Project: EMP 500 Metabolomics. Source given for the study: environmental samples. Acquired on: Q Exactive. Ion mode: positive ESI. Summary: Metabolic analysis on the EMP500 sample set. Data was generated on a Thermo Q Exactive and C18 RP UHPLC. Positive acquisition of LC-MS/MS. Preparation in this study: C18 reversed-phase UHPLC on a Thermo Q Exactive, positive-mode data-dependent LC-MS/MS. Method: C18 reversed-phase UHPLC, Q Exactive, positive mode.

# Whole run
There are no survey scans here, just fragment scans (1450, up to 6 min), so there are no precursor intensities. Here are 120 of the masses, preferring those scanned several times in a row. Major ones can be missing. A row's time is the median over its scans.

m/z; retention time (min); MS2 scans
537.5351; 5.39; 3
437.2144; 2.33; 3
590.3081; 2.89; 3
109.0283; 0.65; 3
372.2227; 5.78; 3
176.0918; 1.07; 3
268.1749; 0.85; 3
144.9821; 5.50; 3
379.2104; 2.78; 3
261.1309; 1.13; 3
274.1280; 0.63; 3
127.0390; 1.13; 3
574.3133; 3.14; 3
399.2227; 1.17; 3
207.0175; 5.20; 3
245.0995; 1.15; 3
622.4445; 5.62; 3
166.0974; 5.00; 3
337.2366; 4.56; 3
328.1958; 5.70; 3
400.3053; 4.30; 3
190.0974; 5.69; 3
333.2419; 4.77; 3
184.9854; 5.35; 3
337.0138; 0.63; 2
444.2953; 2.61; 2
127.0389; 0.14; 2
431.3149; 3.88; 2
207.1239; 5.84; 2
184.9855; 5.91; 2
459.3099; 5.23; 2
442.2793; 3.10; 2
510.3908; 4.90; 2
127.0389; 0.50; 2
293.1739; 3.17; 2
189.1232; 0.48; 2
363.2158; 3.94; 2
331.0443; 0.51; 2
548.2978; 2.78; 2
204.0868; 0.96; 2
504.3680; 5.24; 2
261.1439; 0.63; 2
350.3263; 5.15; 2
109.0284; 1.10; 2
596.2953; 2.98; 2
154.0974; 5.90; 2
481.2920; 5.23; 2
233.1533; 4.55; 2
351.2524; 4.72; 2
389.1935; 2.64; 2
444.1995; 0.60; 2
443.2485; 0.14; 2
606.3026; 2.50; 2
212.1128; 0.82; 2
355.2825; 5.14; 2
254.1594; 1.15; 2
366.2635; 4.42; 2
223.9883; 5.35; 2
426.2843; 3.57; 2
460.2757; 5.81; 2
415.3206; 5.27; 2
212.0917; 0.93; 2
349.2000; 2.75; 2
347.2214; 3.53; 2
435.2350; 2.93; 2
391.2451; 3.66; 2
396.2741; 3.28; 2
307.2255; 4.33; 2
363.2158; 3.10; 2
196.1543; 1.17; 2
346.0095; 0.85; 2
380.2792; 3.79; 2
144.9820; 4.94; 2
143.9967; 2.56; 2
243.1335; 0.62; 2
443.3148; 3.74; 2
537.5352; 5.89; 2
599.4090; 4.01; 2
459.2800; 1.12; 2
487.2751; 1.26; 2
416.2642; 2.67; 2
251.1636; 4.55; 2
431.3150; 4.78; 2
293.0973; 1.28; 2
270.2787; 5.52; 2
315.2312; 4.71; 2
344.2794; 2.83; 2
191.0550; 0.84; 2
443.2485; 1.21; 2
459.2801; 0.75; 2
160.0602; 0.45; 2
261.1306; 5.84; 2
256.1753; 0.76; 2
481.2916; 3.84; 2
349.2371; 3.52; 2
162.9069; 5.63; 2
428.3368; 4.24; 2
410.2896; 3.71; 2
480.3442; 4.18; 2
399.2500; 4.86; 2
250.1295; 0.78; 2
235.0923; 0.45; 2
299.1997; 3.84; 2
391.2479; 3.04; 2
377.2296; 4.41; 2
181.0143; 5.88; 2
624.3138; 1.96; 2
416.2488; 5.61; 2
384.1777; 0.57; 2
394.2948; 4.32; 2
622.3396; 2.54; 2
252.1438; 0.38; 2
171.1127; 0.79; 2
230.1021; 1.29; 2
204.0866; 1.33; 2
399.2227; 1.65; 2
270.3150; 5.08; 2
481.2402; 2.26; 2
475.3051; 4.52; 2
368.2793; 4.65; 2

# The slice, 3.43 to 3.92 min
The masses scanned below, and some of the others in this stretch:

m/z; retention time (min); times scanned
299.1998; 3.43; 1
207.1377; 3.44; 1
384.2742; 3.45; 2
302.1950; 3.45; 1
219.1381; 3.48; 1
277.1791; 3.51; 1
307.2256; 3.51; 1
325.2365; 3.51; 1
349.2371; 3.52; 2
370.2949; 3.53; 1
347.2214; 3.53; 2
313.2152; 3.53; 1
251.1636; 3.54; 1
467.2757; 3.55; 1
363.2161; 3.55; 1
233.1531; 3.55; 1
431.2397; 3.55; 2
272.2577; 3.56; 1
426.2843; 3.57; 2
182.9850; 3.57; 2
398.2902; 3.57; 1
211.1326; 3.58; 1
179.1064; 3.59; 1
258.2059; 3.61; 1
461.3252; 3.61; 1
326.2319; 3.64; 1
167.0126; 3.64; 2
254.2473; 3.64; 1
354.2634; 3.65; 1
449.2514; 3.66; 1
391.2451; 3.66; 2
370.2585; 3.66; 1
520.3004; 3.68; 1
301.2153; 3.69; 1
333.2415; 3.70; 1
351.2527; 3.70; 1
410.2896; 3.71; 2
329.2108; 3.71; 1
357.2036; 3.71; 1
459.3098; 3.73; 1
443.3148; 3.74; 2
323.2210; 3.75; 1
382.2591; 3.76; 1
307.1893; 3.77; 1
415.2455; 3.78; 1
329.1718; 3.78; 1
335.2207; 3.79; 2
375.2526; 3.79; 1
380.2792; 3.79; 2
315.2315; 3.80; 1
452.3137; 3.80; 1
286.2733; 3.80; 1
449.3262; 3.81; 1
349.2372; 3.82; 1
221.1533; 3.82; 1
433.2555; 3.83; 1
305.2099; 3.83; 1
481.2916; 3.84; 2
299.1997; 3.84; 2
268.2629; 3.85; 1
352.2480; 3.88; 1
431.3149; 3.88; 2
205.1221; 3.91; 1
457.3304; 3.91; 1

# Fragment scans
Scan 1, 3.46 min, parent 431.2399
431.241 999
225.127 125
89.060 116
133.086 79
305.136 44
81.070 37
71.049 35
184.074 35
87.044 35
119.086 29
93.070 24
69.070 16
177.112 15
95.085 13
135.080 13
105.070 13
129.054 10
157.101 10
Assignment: Candidate ion formulas, none certain: C23H36NaO6+, score 0.19. Fragments with one fitting formula: 157.101 C12H13+, 133.086 C6H13O3+, 119.086 C9H11+, 105.070 C8H9+, 95.085 C7H11+, 93.070 C7H9+, 89.060 C4H9O2+, 87.044 C4H7O2+, 81.070 C6H9+, 71.049 C4H7O+, 69.070 C5H9+. Commonly read as 133.086 (polyethylene glycol unit), 89.060 (polyethylene glycol unit), though other structures fit.

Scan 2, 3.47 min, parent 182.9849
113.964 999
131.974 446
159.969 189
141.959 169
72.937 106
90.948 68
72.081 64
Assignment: Likely inorganic or metal-containing ion. Estimated probability 0.80.

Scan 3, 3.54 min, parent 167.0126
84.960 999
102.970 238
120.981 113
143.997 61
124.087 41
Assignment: Likely inorganic or metal-containing ion. Estimated probability 0.80.

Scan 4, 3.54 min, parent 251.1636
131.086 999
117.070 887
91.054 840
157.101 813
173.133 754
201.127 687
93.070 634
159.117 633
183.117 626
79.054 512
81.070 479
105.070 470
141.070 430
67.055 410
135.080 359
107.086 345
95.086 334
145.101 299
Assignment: Ion formula C15H23O3+; adduct and structure open. Estimated probability 1.00.
Peaks:
- 67.055 C5H7+ (C10H16O3 lost)
- 79.054 C6H7+ (C9H16O3 lost)
- 81.070 C6H9+ (C9H14O3 lost)
- 91.054 C7H7+ (C8H16O3 lost)
- 93.070 C7H9+ (C8H14O3 lost)
- 95.086 C7H11+ (C8H12O3 lost)
- 105.070 C8H9+ (C7H14O3 lost)
- 107.086 C8H11+ (C7H12O3 lost)
- 117.070 C9H9+ (C6H14O3 lost)
- 131.086 C10H11+ (C5H12O3 lost)
- 135.080 C9H11O+ (C6H12O2 lost)
- 145.101 C11H13+ (C4H10O3 lost)
- 157.101 C12H13+
- 159.117 C12H15+ (C3H8O3 lost)
- 173.133 C13H17+ (C2H6O3 lost)
- 183.117 C14H15+
- 201.127 C14H17O+

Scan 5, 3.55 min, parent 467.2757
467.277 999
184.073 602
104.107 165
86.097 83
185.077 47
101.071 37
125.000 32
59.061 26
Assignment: Fragments with one fitting formula: 104.107 C5H14NO+, 101.071 C4H9N2O+, 86.097 C5H12N+. Commonly read as 104.107 (choline), though other structures fit.

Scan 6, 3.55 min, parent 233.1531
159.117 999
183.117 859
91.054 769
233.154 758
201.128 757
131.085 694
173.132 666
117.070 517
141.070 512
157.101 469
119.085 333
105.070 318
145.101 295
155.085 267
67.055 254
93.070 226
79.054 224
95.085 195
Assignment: Ion formula C15H21O2+; adduct and structure open. Estimated probability 1.00.
Peaks:
- 67.055 C5H7+ (C10H14O2 lost)
- 79.054 C6H7+ (C9H14O2 lost)
- 91.054 C7H7+ (C8H14O2 lost)
- 93.070 C7H9+ (C8H12O2 lost)
- 95.085 C7H11+ (C8H10O2 lost)
- 105.070 C8H9+ (C7H12O2 lost)
- 117.070 C9H9+ (C6H12O2 lost)
- 119.085 C9H11+ (C6H10O2 lost)
- 131.085 C10H11+ (C5H10O2 lost)
- 145.101 C11H13+ (C4H8O2 lost)
- 155.085 C12H11+
- 157.101 C12H13+ (C3H8O2 lost)
- 159.117 C12H15+ (C3H6O2 lost)
- 173.132 C13H17+ (C2H4O2 lost)
- 183.117 C14H15+
- 201.128 C14H17O+ (CH4O lost)
- 233.154 C15H21O2+ precursor

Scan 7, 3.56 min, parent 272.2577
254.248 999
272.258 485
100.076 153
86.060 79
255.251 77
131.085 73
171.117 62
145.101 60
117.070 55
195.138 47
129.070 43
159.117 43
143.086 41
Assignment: Tentatively the lipid SPB 16:1;O2 (C16H33NO2, [M+H]+). Estimated probability 0.51.
Peaks:
- 86.060 C4H8NO+ (C12H26O lost)
- 100.076 C5H10NO+ (C11H24O lost)
- 254.248 C16H32NO+ (H2O lost)
- 272.258 C16H34NO2+ precursor

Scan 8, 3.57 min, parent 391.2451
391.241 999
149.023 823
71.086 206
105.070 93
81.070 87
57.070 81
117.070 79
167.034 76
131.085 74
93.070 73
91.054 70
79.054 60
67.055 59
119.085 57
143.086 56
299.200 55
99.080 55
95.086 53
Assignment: Candidate ion formulas, none certain: C21H36NaO5+, score 0.18. Fragments with one fitting formula: 143.086 C11H11+, 131.085 C10H11+, 119.085 C9H11+, 117.070 C9H9+, 105.070 C8H9+, 95.086 C7H11+, 93.070 C7H9+, 91.054 C7H7+, 81.070 C6H9+, 79.054 C6H7+, 71.086 C5H11+, 67.055 C5H7+, 57.070 C4H9+.

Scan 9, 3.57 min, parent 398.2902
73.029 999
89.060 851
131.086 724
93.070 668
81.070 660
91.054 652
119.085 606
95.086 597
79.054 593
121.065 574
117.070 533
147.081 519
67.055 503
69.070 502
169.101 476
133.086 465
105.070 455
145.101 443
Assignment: Likely formula C22H36O5 ([M+NH4]+, ion C22H40NO5+). Estimated probability 0.87.
Peaks:
- 67.055 C5H7+
- 69.070 C5H9+
- 73.029 C3H5O2+
- 79.054 C6H7+
- 81.070 C6H9+
- 91.054 C7H7+
- 93.070 C7H9+
- 95.086 C7H11+
- 105.070 C8H9+
- 117.070 C9H9+
- 119.085 C9H11+
- 121.065 C8H9O+
- 131.086 C10H11+
- 145.101 C11H13+
- 147.081 C10H11O+
- 169.101 C13H13+

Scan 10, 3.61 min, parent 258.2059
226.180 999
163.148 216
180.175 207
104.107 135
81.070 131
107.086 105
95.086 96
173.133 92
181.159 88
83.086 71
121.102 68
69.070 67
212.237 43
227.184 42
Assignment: Likely formula C14H27NO3 ([M+H]+, ion C14H28NO3+). Estimated probability 0.96. Class: Fatty Acyls.
Ranked candidates for C14H27NO3 [M+H]+:
- 9% COC(=O)CCCCCCCCCCCC(N)=O (in silico)
- 3% 14-amino-14-oxotetradecanoic acid, NC(=O)CCCCCCCCCCCCC(=O)O (in silico)
- 88% something else
Peaks:
- 69.070 C5H9+ (C9H19NO3 lost)
- 81.070 C6H9+ (C8H19NO3 lost)
- 83.086 C6H11+ (C8H17NO3 lost)
- 95.086 C7H11+ (C7H17NO3 lost)
- 104.107 C5H14NO+ (C9H14O2 lost)
- 107.086 C8H11+
- 121.102 C9H13+
- 163.148 C12H19+
- 173.133 C13H17+
- 180.175 C12H22N+ (C2H6O3 lost)
- 181.159 C12H21O+ (C2H7NO2 lost)
- 226.180 C13H24NO2+ (CH4O lost)

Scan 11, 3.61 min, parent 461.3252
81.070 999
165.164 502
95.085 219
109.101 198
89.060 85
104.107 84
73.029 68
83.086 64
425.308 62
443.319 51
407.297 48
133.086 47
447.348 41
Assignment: Ion formula C28H45O5+; adduct and structure open. Estimated probability 0.97.
Peaks:
- 73.029 C3H5O2+
- 81.070 C6H9+
- 83.086 C6H11+
- 95.085 C7H11+
- 109.101 C8H13+
- 165.164 C12H21+

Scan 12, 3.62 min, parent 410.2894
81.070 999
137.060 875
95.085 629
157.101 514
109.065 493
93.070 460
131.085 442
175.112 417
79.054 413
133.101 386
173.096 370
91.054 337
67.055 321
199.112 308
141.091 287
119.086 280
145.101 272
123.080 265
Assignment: Ion formula C23H40NO5+; adduct and structure open. Estimated probability 0.96.
Peaks:
- 67.055 C5H7+
- 79.054 C6H7+
- 81.070 C6H9+
- 91.054 C7H7+
- 93.070 C7H9+
- 95.085 C7H11+
- 109.065 C7H9O+
- 119.086 C9H11+
- 123.080 C8H11O+
- 131.085 C10H11+
- 133.101 C10H13+
- 137.060 C8H9O2+
- 141.091 C8H13O2+
- 145.101 C11H13+
- 157.101 C12H13+
- 173.096 C12H13O+
- 175.112 C12H15O+
- 199.112 C14H15O+

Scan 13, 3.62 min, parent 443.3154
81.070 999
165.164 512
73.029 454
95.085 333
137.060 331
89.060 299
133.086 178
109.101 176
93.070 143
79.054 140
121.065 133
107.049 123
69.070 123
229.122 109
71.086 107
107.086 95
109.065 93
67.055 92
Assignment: Best ion formula, uncertain: C28H43O4+. Estimated probability 0.64.
Peaks:
- 67.055 C5H7+
- 69.070 C5H9+
- 71.086 C5H11+
- 73.029 C3H5O2+
- 79.054 C6H7+
- 81.070 C6H9+
- 93.070 C7H9+
- 95.085 C7H11+
- 107.049 C7H7O+
- 107.086 C8H11+
- 109.065 C7H9O+
- 109.101 C8H13+
- 121.065 C8H9O+
- 137.060 C8H9O2+
- 165.164 C12H21+
- 229.122 C15H17O2+

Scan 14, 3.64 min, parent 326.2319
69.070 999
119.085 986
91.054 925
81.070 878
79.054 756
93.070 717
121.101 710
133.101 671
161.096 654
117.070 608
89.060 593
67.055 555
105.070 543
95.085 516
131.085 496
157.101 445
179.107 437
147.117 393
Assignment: Likely formula C18H28O4 ([M+NH4]+, ion C18H32NO4+). Estimated probability 0.97.
Peaks:
- 67.055 C5H7+
- 69.070 C5H9+
- 79.054 C6H7+
- 81.070 C6H9+
- 91.054 C7H7+
- 93.070 C7H9+
- 95.085 C7H11+
- 105.070 C8H9+
- 117.070 C9H9+
- 119.085 C9H11+
- 121.101 C9H13+
- 131.085 C10H11+
- 133.101 C10H13+ (C8H19NO4 lost)
- 147.117 C11H15+ (C7H17NO4 lost)
- 157.101 C12H13+
- 161.096 C11H13O+
- 179.107 C11H15O2+ (C7H17NO2 lost)

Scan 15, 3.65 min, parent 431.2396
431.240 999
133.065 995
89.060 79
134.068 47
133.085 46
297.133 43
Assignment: Likely formula C23H36O6 ([M+Na]+, ion C23H36NaO6+). This ion alone may not settle the call. Estimated probability 0.91.
Peaks:
- 133.065 C9H9O+
- 297.133 C15H21O6+ (C8H15Na lost)
- 431.240 C23H36NaO6+ precursor

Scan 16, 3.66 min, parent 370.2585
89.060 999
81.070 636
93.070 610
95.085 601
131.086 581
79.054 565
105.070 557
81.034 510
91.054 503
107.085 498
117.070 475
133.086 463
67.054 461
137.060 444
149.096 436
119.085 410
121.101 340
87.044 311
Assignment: Ion formula C20H36NO5+; adduct and structure open. Estimated probability 1.00.
Peaks:
- 67.054 C5H7+
- 79.054 C6H7+
- 81.034 C5H5O+
- 81.070 C6H9+
- 87.044 C4H7O2+
- 91.054 C7H7+
- 93.070 C7H9+
- 95.085 C7H11+
- 105.070 C8H9+
- 107.085 C8H11+
- 117.070 C9H9+
- 119.085 C9H11+
- 121.101 C9H13+
- 131.086 C10H11+
- 137.060 C8H9O2+
- 149.096 C10H13O+

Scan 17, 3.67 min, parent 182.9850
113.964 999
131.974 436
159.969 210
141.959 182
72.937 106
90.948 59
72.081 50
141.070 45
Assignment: Likely inorganic or metal-containing ion. Estimated probability 0.80.

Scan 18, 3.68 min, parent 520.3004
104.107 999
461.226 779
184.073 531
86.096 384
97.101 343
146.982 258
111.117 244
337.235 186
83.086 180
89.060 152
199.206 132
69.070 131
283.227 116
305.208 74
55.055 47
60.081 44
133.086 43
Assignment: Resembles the [M+Na]+ spectrum of LPC 14:0 (m/z 490.2904); the precursor differs by +CH2O. 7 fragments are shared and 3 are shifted. Ion C23H48NNaO8P+, neutral C23H48NO8P. Treat the relationship as a lead only.
Peaks:
- 60.081 C3H10N+
- 86.096 C5H12N+
- 104.107 C5H14NO+
- 146.982 C2H5NaO4P+
- 461.226 C20H39NaO8P+ (C3H9N lost)

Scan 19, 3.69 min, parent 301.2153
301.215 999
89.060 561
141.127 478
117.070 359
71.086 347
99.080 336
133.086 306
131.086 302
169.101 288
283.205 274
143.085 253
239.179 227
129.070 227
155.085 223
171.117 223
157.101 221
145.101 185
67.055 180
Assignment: Ion formula C20H29O2+; adduct and structure open. Estimated probability 0.99.
Peaks:
- 67.055 C5H7+
- 71.086 C5H11+
- 99.080 C6H11O+
- 117.070 C9H9+ (C11H20O2 lost)
- 129.070 C10H9+ (C10H20O2 lost)
- 131.086 C10H11+ (C10H18O2 lost)
- 141.127 C9H17O+ (C11H12O lost)
- 143.085 C11H11+ (C9H18O2 lost)
- 145.101 C11H13+ (C9H16O2 lost)
- 155.085 C12H11+ (C8H18O2 lost)
- 157.101 C12H13+ (C8H16O2 lost)
- 169.101 C13H13+ (C7H16O2 lost)
- 171.117 C13H15+ (C7H14O2 lost)
- 239.179 C18H23+ (C2H6O2 lost)
- 283.205 C20H27O+ (H2O lost)
- 301.215 C20H29O2+ precursor

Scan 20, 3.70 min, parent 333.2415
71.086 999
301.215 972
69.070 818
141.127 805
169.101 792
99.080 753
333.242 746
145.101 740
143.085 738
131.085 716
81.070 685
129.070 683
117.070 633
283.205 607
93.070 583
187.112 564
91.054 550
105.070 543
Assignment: Ion formula C21H33O3+; adduct and structure open. Estimated probability 1.00.
Peaks:
- 69.070 C5H9+
- 71.086 C5H11+
- 81.070 C6H9+
- 91.054 C7H7+
- 93.070 C7H9+
- 99.080 C6H11O+
- 105.070 C8H9+
- 117.070 C9H9+
- 129.070 C10H9+
- 131.085 C10H11+
- 141.127 C9H17O+ (C12H16O2 lost)
- 143.085 C11H11+ (C10H22O3 lost)
- 145.101 C11H13+ (C10H20O3 lost)
- 169.101 C13H13+
- 187.112 C13H15O+ (C8H18O2 lost)
- 283.205 C20H27O+
- 301.215 C20H29O2+ (CH4O lost)
- 333.242 C21H33O3+ precursor

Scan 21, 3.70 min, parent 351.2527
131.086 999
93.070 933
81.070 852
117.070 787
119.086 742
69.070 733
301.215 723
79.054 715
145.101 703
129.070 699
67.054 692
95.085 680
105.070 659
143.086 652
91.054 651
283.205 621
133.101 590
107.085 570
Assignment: Ion formula C21H35O4+; adduct and structure open. This ion alone may not settle the call. Estimated probability 0.97.
Peaks:
- 67.054 C5H7+
- 69.070 C5H9+
- 79.054 C6H7+
- 81.070 C6H9+
- 91.054 C7H7+
- 93.070 C7H9+
- 95.085 C7H11+
- 105.070 C8H9+
- 107.085 C8H11+
- 117.070 C9H9+
- 119.086 C9H11+
- 129.070 C10H9+
- 131.086 C10H11+
- 133.101 C10H13+
- 143.086 C11H11+
- 145.101 C11H13+
- 283.205 C20H27O+
- 301.215 C20H29O2+

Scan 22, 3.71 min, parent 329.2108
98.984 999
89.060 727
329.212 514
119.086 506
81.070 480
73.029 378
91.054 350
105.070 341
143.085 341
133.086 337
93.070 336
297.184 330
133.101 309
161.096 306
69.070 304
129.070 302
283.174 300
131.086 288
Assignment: Ion formula C21H29O3+; adduct and structure open. Estimated probability 0.95.
Peaks:
- 69.070 C5H9+
- 73.029 C3H5O2+
- 81.070 C6H9+
- 91.054 C7H7+
- 93.070 C7H9+
- 105.070 C8H9+
- 119.086 C9H11+
- 129.070 C10H9+
- 131.086 C10H11+ (C11H18O3 lost)
- 133.101 C10H13+ (C11H16O3 lost)
- 143.085 C11H11+ (C10H18O3 lost)
- 161.096 C11H13O+ (C10H16O2 lost)
- 297.184 C20H25O2+ (CH4O lost)
- 329.212 C21H29O3+ precursor

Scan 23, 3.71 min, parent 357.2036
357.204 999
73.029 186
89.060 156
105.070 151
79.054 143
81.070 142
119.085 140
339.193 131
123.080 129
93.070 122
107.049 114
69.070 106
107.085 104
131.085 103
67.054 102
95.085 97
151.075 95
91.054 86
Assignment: Likely formula C20H30O4 ([M+Na]+, ion C20H30NaO4+). Estimated probability 0.97.
Peaks:
- 67.054 C5H7+
- 69.070 C5H9+
- 73.029 C3H5O2+
- 79.054 C6H7+
- 81.070 C6H9+
- 91.054 C7H7+
- 93.070 C7H9+
- 95.085 C7H11+
- 105.070 C8H9+
- 107.049 C7H7O+
- 107.085 C8H11+
- 119.085 C9H11+
- 123.080 C8H11O+
- 131.085 C10H11+
- 151.075 C9H11O2+
- 339.193 C20H28NaO3+ (H2O lost)
- 357.204 C20H30NaO4+ precursor

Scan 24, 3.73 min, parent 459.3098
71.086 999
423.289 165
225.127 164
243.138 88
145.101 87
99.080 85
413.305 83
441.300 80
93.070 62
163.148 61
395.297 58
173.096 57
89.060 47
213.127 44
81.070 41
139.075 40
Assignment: Ion formula C28H43O5+; adduct and structure open. Estimated probability 0.99.
Peaks:
- 71.086 C5H11+
- 81.070 C6H9+
- 93.070 C7H9+
- 99.080 C6H11O+
- 139.075 C8H11O2+
- 145.101 C11H13+
- 163.148 C12H19+
- 173.096 C12H13O+
- 213.127 C15H17O+
- 225.127 C16H17O+
- 243.138 C16H19O2+
- 413.305 C27H41O3+ (CH2O2 lost)
- 423.289 C28H39O3+ (2 H2O lost)
- 441.300 C28H41O4+ (H2O lost)

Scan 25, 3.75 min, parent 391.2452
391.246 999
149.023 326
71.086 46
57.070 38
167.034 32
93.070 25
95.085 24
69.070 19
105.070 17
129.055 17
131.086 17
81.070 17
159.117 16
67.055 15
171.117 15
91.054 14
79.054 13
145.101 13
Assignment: Likely formula C21H36O5 ([M+Na]+, ion C21H36NaO5+). Estimated probability 0.72.
Peaks:
- 57.070 C4H9+
- 67.055 C5H7+
- 69.070 C5H9+
- 71.086 C5H11+
- 79.054 C6H7+
- 81.070 C6H9+
- 91.054 C7H7+
- 93.070 C7H9+
- 95.085 C7H11+
- 105.070 C8H9+
- 129.055 C6H9O3+
- 131.086 C10H11+
- 145.101 C11H13+
- 149.023 C8H5O3+
- 159.117 C12H15+
- 167.034 C8H7O4+
- 171.117 C13H15+
- 391.246 C21H36NaO5+ precursor

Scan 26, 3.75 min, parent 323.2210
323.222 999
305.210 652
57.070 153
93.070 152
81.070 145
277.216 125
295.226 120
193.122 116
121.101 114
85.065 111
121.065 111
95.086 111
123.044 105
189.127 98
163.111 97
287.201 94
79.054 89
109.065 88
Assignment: Ion formula C19H31O4+; adduct and structure open. Estimated probability 0.99.
Peaks:
- 57.070 C4H9+
- 79.054 C6H7+
- 81.070 C6H9+
- 85.065 C5H9O+
- 93.070 C7H9+
- 95.086 C7H11+
- 109.065 C7H9O+
- 121.065 C8H9O+
- 121.101 C9H13+
- 123.044 C7H7O2+
- 163.111 C11H15O+ (C8H16O3 lost)
- 189.127 C13H17O+ (C6H14O3 lost)
- 193.122 C12H17O2+ (C7H14O2 lost)
- 277.216 C18H29O2+ (CH2O2 lost)
- 287.201 C19H27O2+ (2 H2O lost)
- 295.226 C18H31O3+ (CO lost)
- 305.210 C19H29O3+ (H2O lost)
- 323.222 C19H31O4+ precursor

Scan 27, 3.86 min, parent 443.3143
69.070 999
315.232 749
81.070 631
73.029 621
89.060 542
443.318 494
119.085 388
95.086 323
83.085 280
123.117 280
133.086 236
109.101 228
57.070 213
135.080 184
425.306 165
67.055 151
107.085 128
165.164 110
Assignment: Ion formula C28H43O4+; adduct and structure open. Estimated probability 0.93.
Peaks:
- 57.070 C4H9+
- 67.055 C5H7+
- 69.070 C5H9+
- 73.029 C3H5O2+
- 81.070 C6H9+
- 83.085 C6H11+
- 95.086 C7H11+
- 107.085 C8H11+
- 109.101 C8H13+
- 119.085 C9H11+
- 123.117 C9H15+
- 135.080 C9H11O+
- 165.164 C12H21+
- 315.232 C21H31O2+ (C7H12O2 lost)
- 425.306 C28H41O3+ (H2O lost)
- 443.318 C28H43O4+ precursor

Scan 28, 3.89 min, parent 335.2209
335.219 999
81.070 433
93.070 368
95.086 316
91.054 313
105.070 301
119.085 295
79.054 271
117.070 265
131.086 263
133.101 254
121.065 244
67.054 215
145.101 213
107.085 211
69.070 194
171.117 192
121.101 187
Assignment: Comes out with scan 23, and together they fit one molecule, C20H30O4, as [M+Na]+ there and [M+H]+ here. C20H30O4, [M+H]+: 7-hydroxy-1,4a-dimethyl-9-oxo-7-propan-2-yl-2,3,4,4b,5,6,10,10a-octahydrophenanthrene-1-carboxylic acid or an isomer (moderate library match). CC(C)C1(O)C=C2C(=O)CC3C(C)(C(=O)O)CCCC3(C)C2CC1. Compound class: Prenol lipids.
Peaks:
- 67.054 C5H7+
- 69.070 C5H9+
- 79.054 C6H7+
- 81.070 C6H9+
- 91.054 C7H7+
- 93.070 C7H9+
- 95.086 C7H11+
- 105.070 C8H9+
- 107.085 C8H11+
- 117.070 C9H9+
- 119.085 C9H11+
- 121.065 C8H9O+
- 121.101 C9H13+
- 131.086 C10H11+
- 133.101 C10H13+
- 145.101 C11H13+ (C9H18O4 lost)
- 171.117 C13H15+ (C7H16O4 lost)
- 335.219 C20H31O4+ precursor

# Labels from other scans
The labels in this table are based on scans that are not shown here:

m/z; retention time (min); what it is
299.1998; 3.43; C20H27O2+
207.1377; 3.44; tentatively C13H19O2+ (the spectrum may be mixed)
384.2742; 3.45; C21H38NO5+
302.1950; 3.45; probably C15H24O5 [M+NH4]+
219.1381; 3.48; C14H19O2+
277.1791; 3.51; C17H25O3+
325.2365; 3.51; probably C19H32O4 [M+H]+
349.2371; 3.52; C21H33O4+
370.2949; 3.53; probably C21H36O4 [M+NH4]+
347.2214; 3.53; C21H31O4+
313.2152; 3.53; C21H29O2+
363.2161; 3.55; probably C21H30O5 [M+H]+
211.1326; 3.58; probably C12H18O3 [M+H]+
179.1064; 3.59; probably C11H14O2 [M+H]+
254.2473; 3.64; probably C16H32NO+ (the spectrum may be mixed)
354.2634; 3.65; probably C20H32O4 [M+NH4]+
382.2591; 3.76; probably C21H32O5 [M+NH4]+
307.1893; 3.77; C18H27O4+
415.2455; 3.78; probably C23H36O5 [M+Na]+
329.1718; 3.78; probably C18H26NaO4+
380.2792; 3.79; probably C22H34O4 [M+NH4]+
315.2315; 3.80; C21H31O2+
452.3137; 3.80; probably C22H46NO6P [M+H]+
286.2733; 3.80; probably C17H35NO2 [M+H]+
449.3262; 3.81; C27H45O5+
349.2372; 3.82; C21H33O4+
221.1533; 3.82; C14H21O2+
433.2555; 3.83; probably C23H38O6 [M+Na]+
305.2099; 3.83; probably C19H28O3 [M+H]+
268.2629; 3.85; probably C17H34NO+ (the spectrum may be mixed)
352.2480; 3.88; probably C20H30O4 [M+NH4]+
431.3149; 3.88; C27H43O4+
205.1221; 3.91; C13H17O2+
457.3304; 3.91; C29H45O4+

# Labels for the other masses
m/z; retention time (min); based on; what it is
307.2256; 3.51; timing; probably [M+H-H2O]+ of the molecule that gives 325.2365 (C19H32O4)
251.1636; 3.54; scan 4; C15H23O3+
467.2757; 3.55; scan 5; unlabelled
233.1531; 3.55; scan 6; C15H21O2+
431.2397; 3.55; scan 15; probably C23H36O6 [M+Na]+
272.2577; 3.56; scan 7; tentatively SPB 16:1;O2, C16H33NO2 [M+H]+
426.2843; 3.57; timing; probably [M+NH4]+ of the molecule that gives 431.2397 (C23H36O6)
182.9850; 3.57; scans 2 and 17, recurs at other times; probably an inorganic or metal-containing ion (perhaps background, or a peak's tail)
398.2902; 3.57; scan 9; probably C22H36O5 [M+NH4]+
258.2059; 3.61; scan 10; probably C14H27NO3 [M+H]+
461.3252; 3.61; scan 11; C28H45O5+
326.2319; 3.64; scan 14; probably C18H28O4 [M+NH4]+
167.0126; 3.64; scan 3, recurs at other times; probably an inorganic or metal-containing ion (perhaps background, or a peak's tail)
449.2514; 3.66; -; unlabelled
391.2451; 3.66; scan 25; probably C21H36O5 [M+Na]+
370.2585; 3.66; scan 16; C20H36NO5+
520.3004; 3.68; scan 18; probably C23H48NO8P [M+Na]+
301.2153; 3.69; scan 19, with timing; probably [M+H-2H2O]+ of the molecule that gives 354.2634 (C20H32O4)
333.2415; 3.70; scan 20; C21H33O3+
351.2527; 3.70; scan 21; probably C21H35O4+
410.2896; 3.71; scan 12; C23H40NO5+
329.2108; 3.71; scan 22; C21H29O3+
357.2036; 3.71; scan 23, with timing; probably [M+Na]+ of the molecule that gives 335.2207 (C20H30O4)
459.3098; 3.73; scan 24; C28H43O5+
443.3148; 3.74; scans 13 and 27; tentatively C28H43O4+
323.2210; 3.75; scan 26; C19H31O4+
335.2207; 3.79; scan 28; tentatively 7-hydroxy-1,4a-dimethyl-9-oxo-7-propan-2-yl-2,3,4,4b,5,6,10,10a-octahydrophenanthrene-1-carboxylic acid or an isomer, C20H30O4 [M+H]+
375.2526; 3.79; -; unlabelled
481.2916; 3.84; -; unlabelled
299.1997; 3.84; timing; probably [M+H-2H2O]+ of the molecule that gives 335.2207 (C20H30O4)

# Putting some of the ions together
- At 3.51 min, 2 masses probably come from one molecule, C19H32O4: 325.2365 [M+H]+ and 307.2256 [M+H-H2O]+.
- At 3.55 min, 2 masses probably come from one molecule, C23H36O6: 431.2397 [M+Na]+ and 426.2843 [M+NH4]+.
- At 3.65 min, 2 masses probably come from one molecule, C20H32O4: 354.2634 [M+NH4]+ and 301.2153 [M+H-2H2O]+.
- At 3.79 min, 3 masses probably come from one molecule, tentatively 7-hydroxy-1,4a-dimethyl-9-oxo-7-propan-2-yl-2,3,4,4b,5,6,10,10a-octahydrophenanthrene-1-carboxylic acid or an isomer (C20H30O4): 335.2207 [M+H]+, 357.2036 [M+Na]+ and 299.1997 [M+H-2H2O]+.